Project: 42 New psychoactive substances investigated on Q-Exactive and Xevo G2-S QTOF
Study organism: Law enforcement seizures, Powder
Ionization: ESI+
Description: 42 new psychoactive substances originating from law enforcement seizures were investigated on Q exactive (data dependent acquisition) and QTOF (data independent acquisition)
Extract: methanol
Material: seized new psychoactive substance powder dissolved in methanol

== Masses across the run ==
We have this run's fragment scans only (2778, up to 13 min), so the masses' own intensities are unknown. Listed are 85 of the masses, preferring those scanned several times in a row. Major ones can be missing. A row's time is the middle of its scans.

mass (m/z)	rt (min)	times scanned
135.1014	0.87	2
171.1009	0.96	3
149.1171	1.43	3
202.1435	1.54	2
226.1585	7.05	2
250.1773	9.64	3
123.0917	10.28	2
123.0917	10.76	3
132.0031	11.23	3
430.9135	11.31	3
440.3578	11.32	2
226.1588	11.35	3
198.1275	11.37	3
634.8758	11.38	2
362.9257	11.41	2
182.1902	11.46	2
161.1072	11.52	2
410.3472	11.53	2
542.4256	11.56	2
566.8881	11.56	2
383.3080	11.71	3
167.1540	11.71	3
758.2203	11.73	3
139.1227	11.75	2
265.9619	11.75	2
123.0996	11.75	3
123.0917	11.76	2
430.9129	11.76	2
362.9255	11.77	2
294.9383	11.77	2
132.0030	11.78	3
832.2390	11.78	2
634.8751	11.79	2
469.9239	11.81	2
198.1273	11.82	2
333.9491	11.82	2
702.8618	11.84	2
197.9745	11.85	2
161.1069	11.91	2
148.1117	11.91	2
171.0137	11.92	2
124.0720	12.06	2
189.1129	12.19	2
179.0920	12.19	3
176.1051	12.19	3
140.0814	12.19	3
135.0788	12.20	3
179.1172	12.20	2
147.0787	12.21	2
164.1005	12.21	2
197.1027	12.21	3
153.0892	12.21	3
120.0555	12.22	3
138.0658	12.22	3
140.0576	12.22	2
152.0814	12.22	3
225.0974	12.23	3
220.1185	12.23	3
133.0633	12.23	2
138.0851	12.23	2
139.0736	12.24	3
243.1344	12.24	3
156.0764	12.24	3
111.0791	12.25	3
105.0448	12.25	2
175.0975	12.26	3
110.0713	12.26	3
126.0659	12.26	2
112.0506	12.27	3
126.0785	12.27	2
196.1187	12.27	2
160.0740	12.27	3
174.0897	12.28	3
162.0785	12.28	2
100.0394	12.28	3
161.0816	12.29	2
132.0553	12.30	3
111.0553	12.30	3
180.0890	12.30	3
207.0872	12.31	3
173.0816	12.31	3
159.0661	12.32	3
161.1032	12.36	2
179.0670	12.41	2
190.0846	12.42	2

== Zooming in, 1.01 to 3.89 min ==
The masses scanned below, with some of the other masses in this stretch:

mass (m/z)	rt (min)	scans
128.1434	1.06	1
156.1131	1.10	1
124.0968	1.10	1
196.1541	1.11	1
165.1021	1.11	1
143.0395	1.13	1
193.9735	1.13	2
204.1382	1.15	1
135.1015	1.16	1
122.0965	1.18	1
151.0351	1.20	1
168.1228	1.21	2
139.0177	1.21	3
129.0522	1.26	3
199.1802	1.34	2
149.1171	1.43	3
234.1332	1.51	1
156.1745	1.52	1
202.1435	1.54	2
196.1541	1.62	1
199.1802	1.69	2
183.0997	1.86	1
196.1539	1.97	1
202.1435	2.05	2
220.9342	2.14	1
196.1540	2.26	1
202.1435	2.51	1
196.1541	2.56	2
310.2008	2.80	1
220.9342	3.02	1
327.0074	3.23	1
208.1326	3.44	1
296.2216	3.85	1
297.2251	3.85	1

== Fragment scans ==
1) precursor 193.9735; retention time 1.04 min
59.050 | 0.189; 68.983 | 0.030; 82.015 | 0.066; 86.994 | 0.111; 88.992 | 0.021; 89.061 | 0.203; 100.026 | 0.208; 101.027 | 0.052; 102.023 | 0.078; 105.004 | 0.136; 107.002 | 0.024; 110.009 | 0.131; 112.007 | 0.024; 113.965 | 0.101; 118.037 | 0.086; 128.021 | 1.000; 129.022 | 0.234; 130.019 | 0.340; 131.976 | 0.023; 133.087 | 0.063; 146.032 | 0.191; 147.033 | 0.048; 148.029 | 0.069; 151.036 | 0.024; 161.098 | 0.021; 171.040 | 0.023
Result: Not annotated.

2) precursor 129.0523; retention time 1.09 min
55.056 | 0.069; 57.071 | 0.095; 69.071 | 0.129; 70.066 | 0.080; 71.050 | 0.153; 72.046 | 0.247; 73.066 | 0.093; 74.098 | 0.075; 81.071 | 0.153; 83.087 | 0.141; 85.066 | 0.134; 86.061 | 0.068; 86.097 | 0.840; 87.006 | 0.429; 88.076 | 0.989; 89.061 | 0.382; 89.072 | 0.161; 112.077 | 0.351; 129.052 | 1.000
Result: Losses from the precursor: C3H6 to 87.006. Low-mass fragments fit 89.061 C4H9O2+, 73.066 C4H9O+, 57.071 C4H9+.

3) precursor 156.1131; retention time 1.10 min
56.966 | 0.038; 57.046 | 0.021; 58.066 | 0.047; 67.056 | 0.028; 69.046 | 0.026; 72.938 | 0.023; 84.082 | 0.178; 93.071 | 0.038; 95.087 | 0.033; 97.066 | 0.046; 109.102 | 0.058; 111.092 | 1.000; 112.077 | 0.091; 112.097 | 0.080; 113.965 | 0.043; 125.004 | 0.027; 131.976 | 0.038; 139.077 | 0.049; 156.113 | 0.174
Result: C7H14N3O+; most likely C7H13N3O as [M+H]+. No structure assigned. Likely class: Carboxylic acids and derivatives.
Assigned peaks:
  156.113 C7H14N3O+ (precursor)
  112.077 C6H10NO+ (loss of CH4N2)
  111.092 C6H11N2+ (loss of CH3NO)
  97.066 C6H9O+ (loss of CH5N3)
  84.082 C5H10N+ (loss of C2H4N2O)
  58.066 C3H8N+ (loss of C4H6N2O)

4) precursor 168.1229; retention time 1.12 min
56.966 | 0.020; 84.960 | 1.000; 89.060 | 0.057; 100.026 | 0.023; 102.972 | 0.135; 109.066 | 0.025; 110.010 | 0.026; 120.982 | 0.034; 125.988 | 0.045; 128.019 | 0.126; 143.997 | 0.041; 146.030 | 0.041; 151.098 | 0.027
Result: The ion is C6H18NO4+. Much of the strong signal is not assigned to this ion.

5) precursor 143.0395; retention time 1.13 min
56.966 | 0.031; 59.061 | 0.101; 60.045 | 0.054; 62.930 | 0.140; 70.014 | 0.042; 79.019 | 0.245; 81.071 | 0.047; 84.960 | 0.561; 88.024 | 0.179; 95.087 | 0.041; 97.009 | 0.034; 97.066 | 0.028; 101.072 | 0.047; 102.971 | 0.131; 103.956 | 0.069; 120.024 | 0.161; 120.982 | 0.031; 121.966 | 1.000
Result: No annotation.

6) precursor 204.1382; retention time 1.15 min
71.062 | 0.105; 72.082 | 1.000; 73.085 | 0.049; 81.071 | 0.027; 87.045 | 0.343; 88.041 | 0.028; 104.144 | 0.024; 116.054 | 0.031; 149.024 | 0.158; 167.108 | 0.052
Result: Best ion formula, uncertain: C13H18NO+. This spectrum alone may not be enough to confirm it.
Assigned peaks:
  72.082 C4H10N+

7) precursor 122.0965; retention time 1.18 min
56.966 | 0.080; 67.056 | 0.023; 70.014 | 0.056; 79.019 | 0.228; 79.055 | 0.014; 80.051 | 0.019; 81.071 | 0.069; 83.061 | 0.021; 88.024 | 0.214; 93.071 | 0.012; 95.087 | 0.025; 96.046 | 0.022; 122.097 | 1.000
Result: The ion is C8H12N+.

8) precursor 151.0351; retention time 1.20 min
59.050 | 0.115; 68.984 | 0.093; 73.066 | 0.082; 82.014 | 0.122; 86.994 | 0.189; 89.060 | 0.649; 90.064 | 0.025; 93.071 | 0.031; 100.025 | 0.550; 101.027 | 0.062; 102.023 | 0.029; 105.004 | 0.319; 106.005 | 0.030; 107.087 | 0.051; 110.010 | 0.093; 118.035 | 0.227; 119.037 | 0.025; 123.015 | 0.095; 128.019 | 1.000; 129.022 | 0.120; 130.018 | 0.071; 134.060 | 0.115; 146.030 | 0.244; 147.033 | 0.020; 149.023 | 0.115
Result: Probably not a sample metabolite as such: magnesium adduct ion, MgC5H7N2O2+.

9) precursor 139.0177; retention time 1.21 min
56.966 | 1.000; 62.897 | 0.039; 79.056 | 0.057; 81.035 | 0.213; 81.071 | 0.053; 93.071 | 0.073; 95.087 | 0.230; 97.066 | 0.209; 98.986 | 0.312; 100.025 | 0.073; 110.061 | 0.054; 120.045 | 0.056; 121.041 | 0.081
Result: Probably not a sample metabolite as such: calcium adduct ion, CaC4H7N2O+. A better scan would help confirm this.

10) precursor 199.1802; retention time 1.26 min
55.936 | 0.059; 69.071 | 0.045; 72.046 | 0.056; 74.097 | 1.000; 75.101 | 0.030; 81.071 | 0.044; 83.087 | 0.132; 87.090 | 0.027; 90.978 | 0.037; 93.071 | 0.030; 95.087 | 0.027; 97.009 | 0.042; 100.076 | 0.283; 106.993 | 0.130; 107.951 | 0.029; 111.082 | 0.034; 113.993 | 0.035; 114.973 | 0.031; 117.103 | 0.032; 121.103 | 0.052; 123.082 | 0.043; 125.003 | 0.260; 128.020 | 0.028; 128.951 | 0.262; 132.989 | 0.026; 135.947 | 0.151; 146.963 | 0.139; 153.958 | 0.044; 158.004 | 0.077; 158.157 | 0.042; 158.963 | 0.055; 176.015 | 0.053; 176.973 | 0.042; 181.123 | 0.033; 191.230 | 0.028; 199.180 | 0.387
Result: C11H23N2O+; most likely C11H22N2O as [M+H]+. No structure assigned. Likely class: Organic carbonic acids and derivatives.
Assigned peaks:
  199.180 C11H23N2O+ (precursor)
  121.103 C9H13+
  100.076 C5H10NO+ (loss of C6H13N)
  83.087 C6H11+
  81.071 C6H9+
  74.097 C4H12N+
  72.046 C3H6NO+
  69.071 C5H9+
Possible structures for C11H22N2O [M+H]+ (probability):
  3-cyclohexyl-1,1-diethylurea, CCN(CC)C(=O)NC1CCCCC1 36%
  not listed 64%

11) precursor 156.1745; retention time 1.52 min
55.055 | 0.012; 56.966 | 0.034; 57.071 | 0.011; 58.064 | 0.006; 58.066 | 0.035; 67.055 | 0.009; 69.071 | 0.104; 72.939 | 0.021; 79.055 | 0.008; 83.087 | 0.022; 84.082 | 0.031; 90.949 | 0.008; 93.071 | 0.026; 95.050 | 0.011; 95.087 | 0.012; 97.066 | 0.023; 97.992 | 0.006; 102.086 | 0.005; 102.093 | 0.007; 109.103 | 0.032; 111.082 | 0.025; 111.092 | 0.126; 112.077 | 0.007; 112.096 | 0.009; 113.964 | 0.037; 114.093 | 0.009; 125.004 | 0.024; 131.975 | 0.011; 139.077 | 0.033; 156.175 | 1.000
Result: The ion is C10H22N+.

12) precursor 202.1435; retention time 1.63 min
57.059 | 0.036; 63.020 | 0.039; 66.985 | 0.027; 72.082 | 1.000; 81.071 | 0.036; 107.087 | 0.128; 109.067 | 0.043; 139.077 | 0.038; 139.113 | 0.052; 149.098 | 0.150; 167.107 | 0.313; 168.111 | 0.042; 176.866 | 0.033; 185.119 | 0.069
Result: The ion is C10H20NO3+.
Assigned peaks:
  185.119 C10H17O3+ (loss of NH3)
  167.107 C10H15O2+ (loss of H2O + NH3)
  149.098 C10H13O+ (loss of 2 H2O + NH3)
  139.113 C9H15O+ (loss of CH5NO2)
  109.067 C7H9O+
  107.087 C8H11+

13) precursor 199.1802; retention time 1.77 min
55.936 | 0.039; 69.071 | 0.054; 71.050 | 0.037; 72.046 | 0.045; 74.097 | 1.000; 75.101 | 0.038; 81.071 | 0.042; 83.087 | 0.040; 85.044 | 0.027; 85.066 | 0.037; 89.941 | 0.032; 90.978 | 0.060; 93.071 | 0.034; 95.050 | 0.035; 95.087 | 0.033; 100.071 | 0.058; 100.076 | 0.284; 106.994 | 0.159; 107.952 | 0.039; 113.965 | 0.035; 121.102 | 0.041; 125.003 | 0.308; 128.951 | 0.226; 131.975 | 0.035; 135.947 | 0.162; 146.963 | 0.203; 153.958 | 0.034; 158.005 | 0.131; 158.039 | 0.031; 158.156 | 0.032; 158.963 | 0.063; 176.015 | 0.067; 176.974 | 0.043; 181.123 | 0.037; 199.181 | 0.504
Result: C11H23N2O+; most likely C11H22N2O as [M+H]+. No structure assigned. Likely class: Organic carbonic acids and derivatives.
Assigned peaks:
  199.181 C11H23N2O+ (precursor)
  121.102 C9H13+
  100.076 C5H10NO+ (loss of C6H13N)
  83.087 C6H11+
  81.071 C6H9+
  74.097 C4H12N+
  72.046 C3H6NO+
  69.071 C5H9+
Possible structures for C11H22N2O [M+H]+ (probability):
  3-cyclohexyl-1,1-diethylurea, CCN(CC)C(=O)NC1CCCCC1 45%
  not listed 55%

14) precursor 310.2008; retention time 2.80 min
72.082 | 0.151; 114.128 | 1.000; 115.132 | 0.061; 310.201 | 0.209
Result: Best ion formula, uncertain: C17H28NO4+.
Assigned peaks:
  310.201 C17H28NO4+ (precursor)
  114.128 C7H16N+
  72.082 C4H10N+

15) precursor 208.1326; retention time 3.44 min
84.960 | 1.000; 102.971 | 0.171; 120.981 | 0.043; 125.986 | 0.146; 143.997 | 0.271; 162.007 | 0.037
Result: Best ion formula, uncertain: C12H18NO2+. This spectrum alone may not be enough to confirm it. Much of the strong signal is not assigned to this ion.

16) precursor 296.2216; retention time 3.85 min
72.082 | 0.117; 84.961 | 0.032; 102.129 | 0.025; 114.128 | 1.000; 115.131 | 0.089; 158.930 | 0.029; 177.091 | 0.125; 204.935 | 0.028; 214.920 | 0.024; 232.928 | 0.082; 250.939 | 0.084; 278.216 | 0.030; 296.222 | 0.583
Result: C17H30NO3+; most likely C17H29NO3 as [M+H]+. No structure assigned. Likely class: Benzene and substituted derivatives.
Assigned peaks:
  296.222 C17H30NO3+ (precursor)
  114.128 C7H16N+
  72.082 C4H10N+

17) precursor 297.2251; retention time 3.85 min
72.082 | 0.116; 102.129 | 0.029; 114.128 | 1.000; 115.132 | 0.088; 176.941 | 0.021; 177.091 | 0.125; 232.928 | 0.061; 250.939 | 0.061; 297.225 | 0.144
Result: C17H30NO3+; most likely C17H29NO3 as [M+H]+. No structure assigned. Likely class: Benzene and substituted derivatives. What was isolated is the M+1 isotope of that ion.

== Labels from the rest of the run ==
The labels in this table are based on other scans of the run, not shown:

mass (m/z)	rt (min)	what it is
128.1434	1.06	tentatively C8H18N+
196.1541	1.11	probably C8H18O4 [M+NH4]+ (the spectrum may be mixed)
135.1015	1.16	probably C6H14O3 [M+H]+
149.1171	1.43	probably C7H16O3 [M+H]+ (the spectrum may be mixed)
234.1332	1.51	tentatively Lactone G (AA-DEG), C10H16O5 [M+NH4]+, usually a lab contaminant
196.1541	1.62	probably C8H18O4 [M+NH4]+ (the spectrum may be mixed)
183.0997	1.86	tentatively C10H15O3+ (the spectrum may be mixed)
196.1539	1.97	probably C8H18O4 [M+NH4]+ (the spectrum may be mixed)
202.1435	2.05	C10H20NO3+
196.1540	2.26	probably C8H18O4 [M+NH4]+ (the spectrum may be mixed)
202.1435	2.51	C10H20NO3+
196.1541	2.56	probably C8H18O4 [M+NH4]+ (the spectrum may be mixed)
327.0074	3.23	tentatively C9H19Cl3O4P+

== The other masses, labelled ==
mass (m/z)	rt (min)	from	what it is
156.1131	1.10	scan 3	probably C7H13N3O [M+H]+
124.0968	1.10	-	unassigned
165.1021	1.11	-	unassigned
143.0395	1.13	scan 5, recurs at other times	unassigned (perhaps background, or a peak's tail)
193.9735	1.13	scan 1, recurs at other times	unassigned (perhaps background, or a peak's tail)
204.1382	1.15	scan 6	tentatively C13H18NO+
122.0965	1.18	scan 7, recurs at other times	probably C8H12N+ (perhaps background, or a peak's tail)
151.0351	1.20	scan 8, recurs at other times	probably a magnesium adduct ion (perhaps background, or a peak's tail)
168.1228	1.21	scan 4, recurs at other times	probably C6H18NO4+ (the spectrum may be mixed) (perhaps background, or a peak's tail)
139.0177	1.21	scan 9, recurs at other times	probably a calcium adduct ion (perhaps background, or a peak's tail)
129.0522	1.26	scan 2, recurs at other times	unassigned (perhaps background, or a peak's tail)
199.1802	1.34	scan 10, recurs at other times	probably C11H22N2O [M+H]+ (perhaps background, or a peak's tail)
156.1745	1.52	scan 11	probably C10H22N+
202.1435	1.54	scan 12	C10H20NO3+
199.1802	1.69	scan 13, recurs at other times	probably C11H22N2O [M+H]+ (perhaps background, or a peak's tail)
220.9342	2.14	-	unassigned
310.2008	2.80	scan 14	tentatively C17H28NO4+
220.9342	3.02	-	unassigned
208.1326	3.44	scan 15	tentatively C12H18NO2+ (the spectrum may be mixed)
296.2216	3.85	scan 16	probably C17H29NO3 [M+H]+
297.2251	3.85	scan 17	perhaps an isotope peak of C17H30NO3+